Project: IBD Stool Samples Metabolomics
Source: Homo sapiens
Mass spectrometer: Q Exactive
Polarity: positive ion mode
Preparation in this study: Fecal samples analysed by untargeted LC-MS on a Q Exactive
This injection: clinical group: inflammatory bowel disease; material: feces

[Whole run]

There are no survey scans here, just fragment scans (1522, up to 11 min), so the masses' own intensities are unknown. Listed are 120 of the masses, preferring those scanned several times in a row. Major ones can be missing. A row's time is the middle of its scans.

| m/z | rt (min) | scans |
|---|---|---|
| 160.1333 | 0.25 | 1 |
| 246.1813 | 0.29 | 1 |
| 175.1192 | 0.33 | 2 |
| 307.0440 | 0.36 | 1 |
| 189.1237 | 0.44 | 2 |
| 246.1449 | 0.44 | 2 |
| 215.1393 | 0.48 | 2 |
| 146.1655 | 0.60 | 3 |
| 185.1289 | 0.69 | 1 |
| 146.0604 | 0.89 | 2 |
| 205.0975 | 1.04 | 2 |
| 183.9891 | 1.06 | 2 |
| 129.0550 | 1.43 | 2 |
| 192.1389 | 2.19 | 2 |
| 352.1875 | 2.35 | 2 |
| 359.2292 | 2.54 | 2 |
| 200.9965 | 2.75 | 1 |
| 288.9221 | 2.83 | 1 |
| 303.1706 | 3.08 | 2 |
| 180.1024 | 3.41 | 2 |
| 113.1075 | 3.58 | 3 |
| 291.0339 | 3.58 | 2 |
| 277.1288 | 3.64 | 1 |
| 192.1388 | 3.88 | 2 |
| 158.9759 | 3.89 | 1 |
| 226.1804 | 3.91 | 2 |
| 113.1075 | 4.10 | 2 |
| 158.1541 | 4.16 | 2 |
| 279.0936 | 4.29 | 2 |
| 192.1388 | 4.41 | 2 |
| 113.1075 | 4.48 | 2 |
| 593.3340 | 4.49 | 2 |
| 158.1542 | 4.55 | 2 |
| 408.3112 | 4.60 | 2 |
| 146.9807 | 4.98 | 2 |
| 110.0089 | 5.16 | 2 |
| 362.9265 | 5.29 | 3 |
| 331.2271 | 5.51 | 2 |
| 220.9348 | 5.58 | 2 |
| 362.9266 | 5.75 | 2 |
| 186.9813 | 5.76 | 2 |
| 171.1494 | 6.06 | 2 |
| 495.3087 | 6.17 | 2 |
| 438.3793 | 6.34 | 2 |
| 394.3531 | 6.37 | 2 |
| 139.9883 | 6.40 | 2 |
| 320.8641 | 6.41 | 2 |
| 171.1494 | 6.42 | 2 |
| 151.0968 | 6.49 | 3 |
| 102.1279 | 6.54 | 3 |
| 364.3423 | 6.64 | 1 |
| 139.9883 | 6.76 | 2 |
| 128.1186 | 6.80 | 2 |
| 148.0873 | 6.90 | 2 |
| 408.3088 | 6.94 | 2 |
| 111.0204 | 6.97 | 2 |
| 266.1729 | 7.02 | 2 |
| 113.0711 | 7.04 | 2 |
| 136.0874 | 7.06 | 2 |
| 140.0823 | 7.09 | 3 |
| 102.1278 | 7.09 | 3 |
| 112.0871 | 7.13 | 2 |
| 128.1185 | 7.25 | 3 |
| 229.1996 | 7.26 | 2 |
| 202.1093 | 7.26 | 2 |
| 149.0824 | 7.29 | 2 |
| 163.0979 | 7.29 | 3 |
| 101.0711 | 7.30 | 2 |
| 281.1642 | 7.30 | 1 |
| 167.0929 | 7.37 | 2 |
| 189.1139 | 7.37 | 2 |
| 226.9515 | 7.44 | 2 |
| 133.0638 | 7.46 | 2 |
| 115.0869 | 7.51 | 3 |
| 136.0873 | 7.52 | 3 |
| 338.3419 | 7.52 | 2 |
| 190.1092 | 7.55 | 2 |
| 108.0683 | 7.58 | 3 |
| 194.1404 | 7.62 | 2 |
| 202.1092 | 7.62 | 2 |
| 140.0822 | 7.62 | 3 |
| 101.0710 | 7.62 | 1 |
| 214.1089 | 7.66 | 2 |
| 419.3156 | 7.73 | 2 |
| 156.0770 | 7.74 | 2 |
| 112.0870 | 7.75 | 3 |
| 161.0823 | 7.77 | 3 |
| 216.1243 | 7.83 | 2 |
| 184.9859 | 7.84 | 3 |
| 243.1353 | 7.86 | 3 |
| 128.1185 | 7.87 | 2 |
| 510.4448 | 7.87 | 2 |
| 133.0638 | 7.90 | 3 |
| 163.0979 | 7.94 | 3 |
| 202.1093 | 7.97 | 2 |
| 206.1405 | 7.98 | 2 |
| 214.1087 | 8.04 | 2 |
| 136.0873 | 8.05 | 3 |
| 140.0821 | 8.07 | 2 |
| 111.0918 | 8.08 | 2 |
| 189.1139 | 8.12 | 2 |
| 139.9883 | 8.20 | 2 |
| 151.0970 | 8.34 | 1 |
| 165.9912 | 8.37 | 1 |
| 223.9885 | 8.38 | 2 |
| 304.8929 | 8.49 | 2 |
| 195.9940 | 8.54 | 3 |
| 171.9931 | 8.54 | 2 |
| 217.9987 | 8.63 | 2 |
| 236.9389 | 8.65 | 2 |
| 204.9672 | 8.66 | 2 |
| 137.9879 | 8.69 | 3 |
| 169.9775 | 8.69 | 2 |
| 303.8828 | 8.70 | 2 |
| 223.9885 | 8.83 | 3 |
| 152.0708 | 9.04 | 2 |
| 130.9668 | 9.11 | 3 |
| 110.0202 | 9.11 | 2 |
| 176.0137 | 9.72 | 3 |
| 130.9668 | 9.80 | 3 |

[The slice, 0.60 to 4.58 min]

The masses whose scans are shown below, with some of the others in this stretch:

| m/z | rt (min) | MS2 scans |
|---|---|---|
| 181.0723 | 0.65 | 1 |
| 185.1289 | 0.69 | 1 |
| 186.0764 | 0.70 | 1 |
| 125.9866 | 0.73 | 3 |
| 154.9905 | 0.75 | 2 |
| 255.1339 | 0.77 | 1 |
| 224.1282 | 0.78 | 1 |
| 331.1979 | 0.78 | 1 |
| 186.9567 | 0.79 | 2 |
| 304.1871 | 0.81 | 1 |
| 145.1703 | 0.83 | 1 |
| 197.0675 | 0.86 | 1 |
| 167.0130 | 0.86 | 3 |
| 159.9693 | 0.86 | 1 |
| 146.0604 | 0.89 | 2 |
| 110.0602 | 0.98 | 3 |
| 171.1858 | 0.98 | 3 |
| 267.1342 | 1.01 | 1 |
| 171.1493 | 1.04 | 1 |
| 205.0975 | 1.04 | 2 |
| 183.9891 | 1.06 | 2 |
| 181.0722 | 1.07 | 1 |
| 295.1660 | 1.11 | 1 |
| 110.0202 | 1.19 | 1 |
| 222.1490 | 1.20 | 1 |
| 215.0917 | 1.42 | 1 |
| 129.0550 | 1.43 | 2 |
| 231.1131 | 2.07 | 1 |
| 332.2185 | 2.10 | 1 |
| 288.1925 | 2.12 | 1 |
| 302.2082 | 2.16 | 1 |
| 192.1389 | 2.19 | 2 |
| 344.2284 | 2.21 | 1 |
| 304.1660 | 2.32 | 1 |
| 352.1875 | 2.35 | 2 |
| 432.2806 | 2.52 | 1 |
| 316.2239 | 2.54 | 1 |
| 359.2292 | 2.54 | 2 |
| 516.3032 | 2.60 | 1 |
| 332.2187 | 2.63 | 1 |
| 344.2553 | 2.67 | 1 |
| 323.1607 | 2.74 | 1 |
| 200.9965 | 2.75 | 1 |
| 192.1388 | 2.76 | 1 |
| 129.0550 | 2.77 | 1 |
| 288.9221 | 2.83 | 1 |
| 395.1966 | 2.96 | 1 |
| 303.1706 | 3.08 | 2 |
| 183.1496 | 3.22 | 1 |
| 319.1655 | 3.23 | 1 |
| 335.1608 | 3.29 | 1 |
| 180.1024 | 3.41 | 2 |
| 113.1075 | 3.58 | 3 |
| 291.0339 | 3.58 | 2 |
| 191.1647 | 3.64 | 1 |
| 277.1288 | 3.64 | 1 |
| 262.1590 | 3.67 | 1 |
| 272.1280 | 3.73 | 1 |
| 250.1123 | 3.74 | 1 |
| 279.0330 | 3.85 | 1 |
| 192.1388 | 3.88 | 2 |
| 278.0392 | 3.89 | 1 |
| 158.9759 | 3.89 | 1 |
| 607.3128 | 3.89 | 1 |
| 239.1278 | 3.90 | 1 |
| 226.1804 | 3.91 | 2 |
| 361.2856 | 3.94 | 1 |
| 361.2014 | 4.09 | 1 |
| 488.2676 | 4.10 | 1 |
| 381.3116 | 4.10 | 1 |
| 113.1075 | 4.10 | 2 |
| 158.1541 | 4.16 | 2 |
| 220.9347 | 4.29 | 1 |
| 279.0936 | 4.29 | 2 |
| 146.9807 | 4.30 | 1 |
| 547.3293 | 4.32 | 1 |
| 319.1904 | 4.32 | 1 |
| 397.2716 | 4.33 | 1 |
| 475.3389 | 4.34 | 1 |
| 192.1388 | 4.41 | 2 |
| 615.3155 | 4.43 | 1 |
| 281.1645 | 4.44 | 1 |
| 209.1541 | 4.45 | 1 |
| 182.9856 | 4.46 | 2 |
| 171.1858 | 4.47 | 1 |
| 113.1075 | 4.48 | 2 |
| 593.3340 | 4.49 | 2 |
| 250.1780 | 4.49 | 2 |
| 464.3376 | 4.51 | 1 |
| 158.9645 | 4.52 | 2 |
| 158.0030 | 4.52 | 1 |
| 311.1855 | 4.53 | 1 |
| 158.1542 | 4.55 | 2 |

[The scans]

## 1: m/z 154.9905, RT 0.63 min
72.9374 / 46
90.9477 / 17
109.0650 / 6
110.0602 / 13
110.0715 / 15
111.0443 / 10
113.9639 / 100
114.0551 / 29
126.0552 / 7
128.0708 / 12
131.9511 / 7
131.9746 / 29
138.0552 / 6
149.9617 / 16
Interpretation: Likely iron adduct ion: FeC4H7N2O+. Confidence 0.97.

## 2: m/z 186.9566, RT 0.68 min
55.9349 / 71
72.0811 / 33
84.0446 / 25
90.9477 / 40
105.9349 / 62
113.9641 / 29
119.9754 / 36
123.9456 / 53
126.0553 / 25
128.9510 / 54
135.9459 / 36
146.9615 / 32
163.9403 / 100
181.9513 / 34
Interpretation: Likely inorganic or metal-containing ion. Confidence 0.80.

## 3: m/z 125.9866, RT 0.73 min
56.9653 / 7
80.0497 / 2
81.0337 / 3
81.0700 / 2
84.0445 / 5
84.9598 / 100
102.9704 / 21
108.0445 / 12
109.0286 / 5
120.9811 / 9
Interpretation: Likely calcium adduct ion: CaC3H4NO2+. Confidence 0.65.

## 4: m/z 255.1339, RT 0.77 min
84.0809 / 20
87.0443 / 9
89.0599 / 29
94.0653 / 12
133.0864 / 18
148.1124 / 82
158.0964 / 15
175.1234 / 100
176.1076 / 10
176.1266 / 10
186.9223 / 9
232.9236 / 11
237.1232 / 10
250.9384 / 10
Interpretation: Tentatively pyrraline, NC(CCCCn1c(C=O)ccc1CO)C(=O)O (C12H18N2O4, [M+H]+). Confidence 0.54. Class: Carboxylic acids and derivatives.
Peak assignments:
m/z 84.0809 C5H10N+
m/z 87.0443 C4H7O2+
m/z 89.0599 C4H9O2+
m/z 94.0653 C6H8N+
m/z 133.0864 C6H13O3+
m/z 148.1124 C10H14N+
m/z 158.0964 C11H12N+
m/z 175.1234 C11H15N2+ (loss of CH4O4)
m/z 176.1076 C11H14NO+ (loss of CH5NO3)
m/z 237.1232 C12H17N2O3+ (loss of H2O)
Possible structures for C12H18N2O4 [M+H]+ (probability):
pyrraline, NC(CCCCn1c(C=O)ccc1CO)C(=O)O: 0.54
something else: 0.46

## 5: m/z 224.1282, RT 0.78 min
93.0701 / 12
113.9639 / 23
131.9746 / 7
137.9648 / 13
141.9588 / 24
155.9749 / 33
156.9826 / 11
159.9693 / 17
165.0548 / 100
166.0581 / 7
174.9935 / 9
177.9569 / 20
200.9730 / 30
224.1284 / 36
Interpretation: The ion is C12H18NO3+. This scan alone may not settle the call. Some main peaks are unassigned, so the spectrum may be mixed.

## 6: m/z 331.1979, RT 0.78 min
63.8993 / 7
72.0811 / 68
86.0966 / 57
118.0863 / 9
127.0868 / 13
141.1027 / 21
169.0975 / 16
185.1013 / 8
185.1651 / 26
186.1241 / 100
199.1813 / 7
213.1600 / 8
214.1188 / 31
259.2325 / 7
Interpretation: Tentatively Asn-Val-Val, CC(C)C(NC(=O)C(NC(=O)C(N)CC(N)=O)C(C)C)C(=O)O or a related isomer (C14H26N4O5, [M+H]+). Confidence 0.52. Class: Polypeptides.
Peak assignments:
m/z 72.0811 C4H10N+
m/z 86.0966 C5H12N+
m/z 118.0863 C5H12NO2+
m/z 127.0868 C6H11N2O+
m/z 141.1027 C7H13N2O+
m/z 169.0975 C8H13N2O2+
m/z 185.1651 C10H21N2O+
m/z 186.1241 C8H16N3O2+
m/z 199.1813 C11H23N2O+
m/z 213.1600 C11H21N2O2+
m/z 214.1188 C9H16N3O3+
Possible structures for C14H26N4O5 [M+H]+ (probability):
Asn-Val-Val, CC(C)C(NC(=O)C(NC(=O)C(N)CC(N)=O)C(C)C)C(=O)O: 0.37
something else: 0.63

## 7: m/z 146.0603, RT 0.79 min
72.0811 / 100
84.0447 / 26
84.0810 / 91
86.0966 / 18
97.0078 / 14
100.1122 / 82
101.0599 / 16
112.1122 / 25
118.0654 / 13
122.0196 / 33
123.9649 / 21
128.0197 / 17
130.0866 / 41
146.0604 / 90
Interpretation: The ion is C9H8NO+. This scan alone may not settle the call. Some main peaks are unassigned, so the spectrum may be mixed.

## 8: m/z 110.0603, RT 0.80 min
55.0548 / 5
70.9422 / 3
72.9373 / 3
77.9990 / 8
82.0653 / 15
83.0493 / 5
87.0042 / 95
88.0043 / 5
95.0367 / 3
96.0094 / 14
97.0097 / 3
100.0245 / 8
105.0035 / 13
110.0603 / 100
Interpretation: Tentative composition C6H8NO+. This scan alone may not settle the call. Some main peaks are unassigned, so the spectrum may be mixed.

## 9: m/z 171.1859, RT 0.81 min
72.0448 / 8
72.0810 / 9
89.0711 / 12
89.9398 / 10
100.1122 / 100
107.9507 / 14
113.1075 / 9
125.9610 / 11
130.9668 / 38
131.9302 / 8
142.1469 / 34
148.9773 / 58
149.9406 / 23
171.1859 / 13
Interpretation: Ion C10H23N2+, likely [M+H]+ of C10H22N2; structure open.

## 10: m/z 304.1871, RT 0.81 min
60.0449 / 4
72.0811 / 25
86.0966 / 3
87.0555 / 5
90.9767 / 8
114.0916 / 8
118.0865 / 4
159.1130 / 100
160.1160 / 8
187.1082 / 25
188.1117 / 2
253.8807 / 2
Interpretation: Tentatively Ser-Val-Val, CC(C)C(NC(=O)C(NC(=O)C(N)CO)C(C)C)C(=O)O or a related isomer (C13H25N3O5, [M+H]+). Confidence 0.66. Class: Polypeptides.
Peak assignments:
m/z 72.0811 C4H10N+
m/z 87.0555 C3H7N2O+
m/z 114.0916 C6H12NO+
m/z 159.1130 C7H15N2O2+
m/z 187.1082 C8H15N2O3+

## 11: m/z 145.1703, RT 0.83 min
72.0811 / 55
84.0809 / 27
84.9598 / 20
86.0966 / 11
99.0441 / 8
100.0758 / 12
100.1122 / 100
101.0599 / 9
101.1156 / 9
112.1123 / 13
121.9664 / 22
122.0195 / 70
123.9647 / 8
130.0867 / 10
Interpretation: Ion C8H21N2+, likely [M+H]+ of C8H20N2; structure open.

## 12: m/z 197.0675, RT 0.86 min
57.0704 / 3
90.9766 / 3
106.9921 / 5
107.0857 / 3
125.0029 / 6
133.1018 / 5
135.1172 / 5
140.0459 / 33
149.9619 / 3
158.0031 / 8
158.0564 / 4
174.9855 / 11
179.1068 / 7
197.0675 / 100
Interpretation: The ion is C7H9N4O3+. This scan alone may not settle the call.

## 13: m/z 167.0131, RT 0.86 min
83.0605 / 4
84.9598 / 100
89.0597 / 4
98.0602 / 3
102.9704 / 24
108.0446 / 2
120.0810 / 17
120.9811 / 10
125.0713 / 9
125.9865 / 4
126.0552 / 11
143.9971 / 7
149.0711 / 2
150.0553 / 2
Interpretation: Likely calcium adduct ion: CaC5H7N2O2+. Confidence 0.65.

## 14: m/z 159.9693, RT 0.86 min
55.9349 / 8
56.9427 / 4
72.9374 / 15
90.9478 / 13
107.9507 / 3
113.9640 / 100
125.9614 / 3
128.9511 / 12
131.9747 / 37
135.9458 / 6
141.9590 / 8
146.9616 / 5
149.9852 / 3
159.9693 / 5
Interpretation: Likely inorganic or metal-containing ion. Confidence 0.80.

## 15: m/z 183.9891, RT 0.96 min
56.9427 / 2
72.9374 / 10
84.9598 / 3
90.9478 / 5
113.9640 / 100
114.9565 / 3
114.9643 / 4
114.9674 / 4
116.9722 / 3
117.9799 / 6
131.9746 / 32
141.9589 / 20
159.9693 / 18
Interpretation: Likely inorganic or metal-containing ion. Confidence 0.80.

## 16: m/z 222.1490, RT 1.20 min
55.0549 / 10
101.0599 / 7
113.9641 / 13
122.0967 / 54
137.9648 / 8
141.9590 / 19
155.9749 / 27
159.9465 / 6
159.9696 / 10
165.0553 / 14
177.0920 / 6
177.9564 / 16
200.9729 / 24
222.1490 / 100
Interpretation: Tentative composition C13H20NO2+.

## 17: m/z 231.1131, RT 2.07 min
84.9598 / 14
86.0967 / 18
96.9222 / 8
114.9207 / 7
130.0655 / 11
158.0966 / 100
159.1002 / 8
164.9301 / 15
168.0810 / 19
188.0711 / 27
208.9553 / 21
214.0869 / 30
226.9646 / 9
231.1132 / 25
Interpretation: Tentatively Tetrahydroharman-3-carboxylic acid, CC1NC(C(=O)O)Cc2c1[nH]c1ccccc21 (C13H14N2O2, [M+H]+). Confidence 0.70. Class: Harmala alkaloids. This scan alone may not settle the call.
Peak assignments:
m/z 130.0655 C9H8N+
m/z 158.0966 C11H12N+ (loss of C2H3NO2)
m/z 168.0810 C12H10N+ (loss of CH5NO2)
m/z 188.0711 C11H10NO2+ (loss of C2H5N)
m/z 214.0869 C13H12NO2+ (loss of NH3)
m/z 231.1132 precursor
Possible structures for C13H14N2O2 [M+H]+ (probability):
Tetrahydroharman-3-carboxylic acid, CC1NC(C(=O)O)Cc2c1[nH]c1ccccc21: 0.70
something else: 0.30

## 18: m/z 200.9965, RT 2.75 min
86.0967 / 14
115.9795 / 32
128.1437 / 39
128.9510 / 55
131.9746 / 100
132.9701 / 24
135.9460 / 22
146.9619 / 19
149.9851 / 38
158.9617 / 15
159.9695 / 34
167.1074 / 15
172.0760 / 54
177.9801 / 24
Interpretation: Likely inorganic or metal-containing ion. Confidence 0.80.

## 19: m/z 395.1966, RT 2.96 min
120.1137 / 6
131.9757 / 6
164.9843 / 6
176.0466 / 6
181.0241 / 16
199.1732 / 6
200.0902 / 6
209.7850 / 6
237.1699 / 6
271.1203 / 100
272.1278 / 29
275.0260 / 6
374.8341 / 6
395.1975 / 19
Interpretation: Tentative composition C23H27N2O4+. Confidence 0.55.
Peak assignments:
m/z 181.0241 C7H5N2O4+
m/z 271.1203 C16H17NO3+•
m/z 272.1278 C16H18NO3+
m/z 395.1975 precursor

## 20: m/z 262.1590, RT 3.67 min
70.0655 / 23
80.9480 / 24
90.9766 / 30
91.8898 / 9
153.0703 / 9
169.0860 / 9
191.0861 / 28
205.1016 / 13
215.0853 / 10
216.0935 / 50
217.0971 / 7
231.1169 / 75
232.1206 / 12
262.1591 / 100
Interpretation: Tentatively Norcyclobenzaprine, CNCCC=C1c2ccccc2C=Cc2ccccc21 or a related isomer (C19H19N, [M+H]+). Confidence 0.57. Class: Dibenzocycloheptenes.
Peak assignments:
m/z 70.0655 C4H8N+
m/z 153.0703 C12H9+
m/z 191.0861 C15H11+ (loss of C4H9N)
m/z 205.1016 C16H13+ (loss of C3H7N)
m/z 216.0935 C17H12+•
m/z 231.1169 C18H15+ (loss of CH5N)
m/z 262.1591 precursor
Possible structures for C19H19N [M+H]+ (probability):
Norcyclobenzaprine, CNCCC=C1c2ccccc2C=Cc2ccccc21: 0.35
CNCC=CC12CC(c3ccccc31)c1ccccc12: 0.10
CNCCC=C1C=c2ccccc2=Cc2ccccc21: 0.07
something else: 0.48

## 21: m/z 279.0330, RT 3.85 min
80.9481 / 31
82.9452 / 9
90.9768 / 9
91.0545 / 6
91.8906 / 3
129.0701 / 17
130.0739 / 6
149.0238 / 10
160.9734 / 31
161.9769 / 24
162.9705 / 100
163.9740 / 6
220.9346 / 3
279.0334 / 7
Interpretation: By mass alone: 129.0701 C10H9+, 91.0545 C7H7+.

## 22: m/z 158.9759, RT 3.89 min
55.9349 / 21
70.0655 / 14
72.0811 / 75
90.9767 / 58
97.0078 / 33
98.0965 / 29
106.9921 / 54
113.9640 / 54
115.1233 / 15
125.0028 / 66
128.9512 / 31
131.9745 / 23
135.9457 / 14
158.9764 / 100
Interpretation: Unknown.

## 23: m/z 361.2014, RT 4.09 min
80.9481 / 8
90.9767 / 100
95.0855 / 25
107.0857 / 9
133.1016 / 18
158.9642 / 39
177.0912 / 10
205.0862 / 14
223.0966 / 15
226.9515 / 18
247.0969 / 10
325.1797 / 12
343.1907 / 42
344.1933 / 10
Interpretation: Tentative composition C21H29O5+. Some main peaks are unassigned, so the spectrum may be mixed.

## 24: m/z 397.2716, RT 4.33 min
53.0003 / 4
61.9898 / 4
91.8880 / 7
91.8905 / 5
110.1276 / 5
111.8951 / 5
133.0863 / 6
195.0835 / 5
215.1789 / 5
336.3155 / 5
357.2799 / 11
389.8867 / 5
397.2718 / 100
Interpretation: Tentative composition C24H38NaO3+. This scan alone may not settle the call.

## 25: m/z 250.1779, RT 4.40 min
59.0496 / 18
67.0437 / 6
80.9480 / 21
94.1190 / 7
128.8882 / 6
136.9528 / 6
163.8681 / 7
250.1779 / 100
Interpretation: The ion is C13H25NNaO2+. Another ion of the same compound would help confirm this.

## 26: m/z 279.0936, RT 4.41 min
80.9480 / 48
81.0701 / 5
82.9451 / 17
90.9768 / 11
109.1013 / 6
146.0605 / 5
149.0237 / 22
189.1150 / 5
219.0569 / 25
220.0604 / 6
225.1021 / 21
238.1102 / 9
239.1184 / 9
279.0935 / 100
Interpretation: Tentative composition C18H16OP+. This scan alone may not settle the call. Some main peaks are unassigned, so the spectrum may be mixed.

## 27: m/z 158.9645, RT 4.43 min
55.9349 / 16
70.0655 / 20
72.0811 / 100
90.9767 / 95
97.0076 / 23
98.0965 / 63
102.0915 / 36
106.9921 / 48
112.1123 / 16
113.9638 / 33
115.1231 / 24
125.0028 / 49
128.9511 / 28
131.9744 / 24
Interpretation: No confident match or formula.

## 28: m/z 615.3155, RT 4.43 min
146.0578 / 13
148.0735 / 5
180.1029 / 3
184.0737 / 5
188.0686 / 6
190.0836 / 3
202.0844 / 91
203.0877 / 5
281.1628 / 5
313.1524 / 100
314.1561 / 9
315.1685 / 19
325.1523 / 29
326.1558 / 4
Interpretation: Likely Urobilinogen, CCC1=C(C)C(Cc2[nH]c(Cc3[nH]c(CC4NC(=O)C(C)=C4CC)c(C)c3CCC(=O)O)c(CCC(=O)O)c2C)NC1=O (C33H44N4O6, [M+Na]+). Confidence 0.72. Class: Tetrapyrroles and derivatives.
Peak assignments:
m/z 146.0578 C7H9NNaO+
m/z 148.0735 C7H11NNaO+
m/z 188.0686 C9H11NNaO2+
m/z 202.0844 C10H13NNaO2+
m/z 281.1628 C16H22N2NaO+
m/z 313.1524 C16H22N2NaO3+
m/z 315.1685 C16H24N2NaO3+
Possible structures for C33H44N4O6 [M+Na]+ (probability):
Urobilinogen, CCC1=C(C)C(Cc2[nH]c(Cc3[nH]c(CC4NC(=O)C(C)=C4CC)c(C)c3CCC(=O)O)c(CCC(=O)O)c2C)NC1=O: 0.72
CCC1=C(C)C(Cc2[nH]c(Cc3[nH]c(CC4NC(=O)C(CC)=C4C)c(C)c3CCC(=O)O)c(CCC(=O)O)c2C)NC1=O: 0.08
something else: 0.20

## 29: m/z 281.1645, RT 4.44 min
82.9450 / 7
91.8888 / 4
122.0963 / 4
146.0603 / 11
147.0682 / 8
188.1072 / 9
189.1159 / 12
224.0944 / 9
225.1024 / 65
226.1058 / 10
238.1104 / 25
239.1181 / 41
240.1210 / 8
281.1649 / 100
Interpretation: Tentative composition C18H21N2O+. Confidence 0.73.
Peak assignments:
m/z 122.0963 C8H12N+
m/z 146.0603 C9H8NO+
m/z 147.0682 C9H9NO+•
m/z 188.1072 C12H14NO+ (loss of C6H7N)
m/z 189.1159 C12H15NO+•
m/z 224.0944 C14H12N2O+•
m/z 225.1024 C14H13N2O+ (loss of C4H8)
m/z 238.1104 C15H14N2O+•
m/z 239.1181 C15H15N2O+ (loss of C3H6)
m/z 281.1649 precursor

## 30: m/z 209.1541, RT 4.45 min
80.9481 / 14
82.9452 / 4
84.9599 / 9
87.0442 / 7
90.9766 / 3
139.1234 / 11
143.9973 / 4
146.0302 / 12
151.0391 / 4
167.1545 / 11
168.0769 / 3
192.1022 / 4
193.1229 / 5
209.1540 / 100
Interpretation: By mass alone: 167.1545 C10H19N2+, 139.1234 C8H15N2+, 87.0442 C4H7O2+.

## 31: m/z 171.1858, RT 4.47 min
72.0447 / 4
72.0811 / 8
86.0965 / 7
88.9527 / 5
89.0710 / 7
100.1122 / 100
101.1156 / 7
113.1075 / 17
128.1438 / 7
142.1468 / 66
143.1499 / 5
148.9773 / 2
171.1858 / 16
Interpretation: Ion C10H23N2+, likely [M+H]+ of C10H22N2; structure open. Confidence 0.89.
Peak assignments:
m/z 72.0811 C4H10N+ (loss of C6H13N)
m/z 86.0965 C5H12N+ (loss of C5H11N)
m/z 100.1122 C6H14N+ (loss of C4H9N)
m/z 113.1075 C6H13N2+ (loss of C4H10)
m/z 128.1438 C8H18N+ (loss of C2H5N)
m/z 171.1858 precursor
Possible structures for C10H22N2 [M+H]+ (probability):
N,N,N',N'-tetraethylethene-1,2-diamine, CCN(C=CN(CC)CC)CC: 0.17
something else: 0.83

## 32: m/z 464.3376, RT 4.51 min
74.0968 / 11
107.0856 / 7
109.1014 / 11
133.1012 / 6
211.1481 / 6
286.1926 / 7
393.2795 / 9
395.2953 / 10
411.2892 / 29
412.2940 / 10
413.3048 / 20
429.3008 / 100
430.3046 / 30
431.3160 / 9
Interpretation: Tentative composition C27H46NO5+. Confidence 0.60.
Peak assignments:
m/z 74.0968 C4H12N+
m/z 107.0856 C8H11+
m/z 109.1014 C8H13+
m/z 133.1012 C10H13+
m/z 211.1481 C16H19+
m/z 393.2795 C27H37O2+
m/z 411.2892 C27H39O3+ (loss of 2 H2O + NH3)
m/z 429.3008 C27H41O4+ (loss of H2O + NH3)

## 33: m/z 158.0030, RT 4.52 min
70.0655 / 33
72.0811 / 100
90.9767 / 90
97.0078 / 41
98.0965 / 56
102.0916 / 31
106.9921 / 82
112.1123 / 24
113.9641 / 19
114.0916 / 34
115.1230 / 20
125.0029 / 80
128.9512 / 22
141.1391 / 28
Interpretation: No annotation.

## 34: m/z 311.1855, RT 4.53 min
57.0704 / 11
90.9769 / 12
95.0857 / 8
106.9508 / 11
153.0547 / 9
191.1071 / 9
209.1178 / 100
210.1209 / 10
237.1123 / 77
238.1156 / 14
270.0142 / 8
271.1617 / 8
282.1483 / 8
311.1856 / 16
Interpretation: Ion C17H27O5+, likely [M+H]+ of C17H26O5; structure open. Confidence 0.78.
Peak assignments:
m/z 57.0704 C4H9+
m/z 95.0857 C7H11+
m/z 153.0547 C8H9O3+
m/z 191.1071 C12H15O2+
m/z 209.1178 C12H17O3+
m/z 237.1123 C13H17O4+ (loss of C4H10O)
m/z 311.1856 precursor

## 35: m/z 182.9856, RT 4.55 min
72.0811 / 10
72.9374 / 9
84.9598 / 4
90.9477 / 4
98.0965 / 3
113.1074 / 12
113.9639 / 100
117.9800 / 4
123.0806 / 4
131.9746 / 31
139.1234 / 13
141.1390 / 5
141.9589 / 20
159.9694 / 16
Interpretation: Likely inorganic or metal-containing ion. Confidence 0.80.

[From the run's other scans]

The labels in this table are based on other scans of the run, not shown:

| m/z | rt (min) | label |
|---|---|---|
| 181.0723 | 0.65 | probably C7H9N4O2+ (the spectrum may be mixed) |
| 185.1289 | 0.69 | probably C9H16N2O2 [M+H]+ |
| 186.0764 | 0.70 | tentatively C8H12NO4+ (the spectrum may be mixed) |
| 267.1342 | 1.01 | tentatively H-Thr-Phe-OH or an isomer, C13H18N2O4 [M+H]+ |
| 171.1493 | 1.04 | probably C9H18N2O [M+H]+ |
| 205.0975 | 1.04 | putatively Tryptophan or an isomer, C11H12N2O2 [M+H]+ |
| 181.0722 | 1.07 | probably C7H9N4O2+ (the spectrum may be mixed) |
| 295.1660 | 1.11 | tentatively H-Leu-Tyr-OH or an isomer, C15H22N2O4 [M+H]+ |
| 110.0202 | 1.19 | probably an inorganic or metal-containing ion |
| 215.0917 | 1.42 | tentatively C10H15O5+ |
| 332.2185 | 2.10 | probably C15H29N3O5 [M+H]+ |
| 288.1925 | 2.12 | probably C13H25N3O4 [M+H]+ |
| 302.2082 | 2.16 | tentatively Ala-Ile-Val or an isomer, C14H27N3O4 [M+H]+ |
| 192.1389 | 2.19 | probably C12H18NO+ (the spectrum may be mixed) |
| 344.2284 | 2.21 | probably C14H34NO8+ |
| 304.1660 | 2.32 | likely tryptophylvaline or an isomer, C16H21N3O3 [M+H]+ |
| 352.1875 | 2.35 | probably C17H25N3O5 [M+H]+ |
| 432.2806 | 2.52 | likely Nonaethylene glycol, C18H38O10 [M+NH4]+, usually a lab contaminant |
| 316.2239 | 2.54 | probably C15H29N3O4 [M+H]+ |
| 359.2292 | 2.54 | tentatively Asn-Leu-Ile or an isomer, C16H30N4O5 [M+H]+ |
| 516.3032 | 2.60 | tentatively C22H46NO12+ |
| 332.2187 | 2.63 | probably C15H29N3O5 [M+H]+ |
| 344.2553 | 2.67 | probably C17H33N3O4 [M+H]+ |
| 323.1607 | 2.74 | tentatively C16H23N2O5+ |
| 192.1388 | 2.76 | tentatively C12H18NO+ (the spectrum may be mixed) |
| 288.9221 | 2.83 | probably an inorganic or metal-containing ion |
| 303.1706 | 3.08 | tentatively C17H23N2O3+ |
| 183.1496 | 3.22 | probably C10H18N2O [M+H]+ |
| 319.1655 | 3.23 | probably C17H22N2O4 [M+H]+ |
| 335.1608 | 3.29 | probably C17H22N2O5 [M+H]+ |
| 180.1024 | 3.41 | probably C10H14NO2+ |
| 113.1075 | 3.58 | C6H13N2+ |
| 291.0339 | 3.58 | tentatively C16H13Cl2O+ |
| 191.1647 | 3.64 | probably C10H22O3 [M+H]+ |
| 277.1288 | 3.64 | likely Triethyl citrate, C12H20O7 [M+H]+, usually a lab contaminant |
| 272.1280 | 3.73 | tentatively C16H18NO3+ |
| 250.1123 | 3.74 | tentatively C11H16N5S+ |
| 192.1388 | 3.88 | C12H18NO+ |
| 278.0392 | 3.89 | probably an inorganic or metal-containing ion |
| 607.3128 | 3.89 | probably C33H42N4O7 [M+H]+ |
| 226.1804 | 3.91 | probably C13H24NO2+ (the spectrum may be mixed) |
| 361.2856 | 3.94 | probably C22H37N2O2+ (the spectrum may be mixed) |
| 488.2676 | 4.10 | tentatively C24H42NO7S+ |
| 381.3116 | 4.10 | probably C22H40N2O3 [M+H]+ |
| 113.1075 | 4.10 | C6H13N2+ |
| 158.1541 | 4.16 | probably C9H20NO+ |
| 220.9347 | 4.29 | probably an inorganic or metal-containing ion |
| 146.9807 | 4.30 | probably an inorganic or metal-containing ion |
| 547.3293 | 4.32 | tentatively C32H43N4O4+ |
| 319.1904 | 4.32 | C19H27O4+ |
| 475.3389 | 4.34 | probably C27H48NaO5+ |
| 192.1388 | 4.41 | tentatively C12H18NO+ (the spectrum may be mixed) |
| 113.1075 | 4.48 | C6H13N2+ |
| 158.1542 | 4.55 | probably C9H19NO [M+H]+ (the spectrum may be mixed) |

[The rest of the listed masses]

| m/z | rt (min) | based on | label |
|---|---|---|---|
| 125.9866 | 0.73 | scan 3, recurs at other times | probably a calcium adduct ion (perhaps background, or a peak's tail) |
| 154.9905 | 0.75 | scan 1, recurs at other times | probably an iron adduct ion (perhaps background, or a peak's tail) |
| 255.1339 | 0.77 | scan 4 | tentatively pyrraline, C12H18N2O4 [M+H]+ |
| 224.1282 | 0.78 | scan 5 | probably C12H18NO3+ (the spectrum may be mixed) |
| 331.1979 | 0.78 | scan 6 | tentatively Asn-Val-Val or an isomer, C14H26N4O5 [M+H]+ |
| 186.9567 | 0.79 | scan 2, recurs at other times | probably an inorganic or metal-containing ion (perhaps background, or a peak's tail) |
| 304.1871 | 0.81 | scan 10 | tentatively Ser-Val-Val or an isomer, C13H25N3O5 [M+H]+ |
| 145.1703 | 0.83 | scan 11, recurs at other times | probably C8H20N2 [M+H]+ (perhaps background, or a peak's tail) |
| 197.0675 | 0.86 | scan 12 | probably C7H9N4O3+ |
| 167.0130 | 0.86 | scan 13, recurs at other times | probably a calcium adduct ion (perhaps background, or a peak's tail) |
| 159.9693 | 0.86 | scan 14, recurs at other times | probably an inorganic or metal-containing ion (perhaps background, or a peak's tail) |
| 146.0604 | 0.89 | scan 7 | probably C9H8NO+ (the spectrum may be mixed) |
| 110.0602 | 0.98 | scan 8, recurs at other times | tentatively C6H8NO+ (the spectrum may be mixed) (perhaps background, or a peak's tail) |
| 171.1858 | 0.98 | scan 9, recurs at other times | probably C10H22N2 [M+H]+ (perhaps background, or a peak's tail) |
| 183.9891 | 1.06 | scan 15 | probably an inorganic or metal-containing ion |
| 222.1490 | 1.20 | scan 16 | tentatively C13H20NO2+ |
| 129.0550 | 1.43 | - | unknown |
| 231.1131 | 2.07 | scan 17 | tentatively Tetrahydroharman-3-carboxylic acid, C13H14N2O2 [M+H]+ |
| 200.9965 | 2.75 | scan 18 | probably an inorganic or metal-containing ion |
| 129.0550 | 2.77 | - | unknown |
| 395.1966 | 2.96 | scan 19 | tentatively C23H27N2O4+ |
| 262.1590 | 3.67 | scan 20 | tentatively Norcyclobenzaprine or an isomer, C19H19N [M+H]+ |
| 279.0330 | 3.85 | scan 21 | unknown |
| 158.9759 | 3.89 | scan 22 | unknown |
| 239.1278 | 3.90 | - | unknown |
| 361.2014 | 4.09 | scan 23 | tentatively C21H29O5+ (the spectrum may be mixed) |
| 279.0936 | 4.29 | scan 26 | tentatively C18H16OP+ (the spectrum may be mixed) |
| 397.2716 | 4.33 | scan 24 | tentatively C24H38NaO3+ |
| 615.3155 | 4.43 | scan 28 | likely Urobilinogen, C33H44N4O6 [M+Na]+ |
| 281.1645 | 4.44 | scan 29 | tentatively C18H21N2O+ |
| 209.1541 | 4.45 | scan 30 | unknown |
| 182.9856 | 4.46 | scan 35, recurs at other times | probably an inorganic or metal-containing ion (perhaps background, or a peak's tail) |
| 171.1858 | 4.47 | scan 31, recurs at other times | probably C10H22N2 [M+H]+ (perhaps background, or a peak's tail) |
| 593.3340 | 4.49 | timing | probably [M+H]+ of the molecule that gives 615.3155 (likely Urobilinogen) |
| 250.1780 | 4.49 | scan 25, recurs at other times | probably C13H25NNaO2+ (perhaps background, or a peak's tail) |
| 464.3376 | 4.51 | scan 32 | tentatively C27H46NO5+ |
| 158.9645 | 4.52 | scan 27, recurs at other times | unknown (perhaps background, or a peak's tail) |
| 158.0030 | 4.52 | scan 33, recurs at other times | unknown (perhaps background, or a peak's tail) |
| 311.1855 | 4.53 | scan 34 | probably C17H26O5 [M+H]+ |

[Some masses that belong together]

- At 4.43 min, 2 masses probably come from one molecule, likely Urobilinogen (C33H44N4O6): 615.3155 [M+Na]+ and 593.3340 [M+H]+.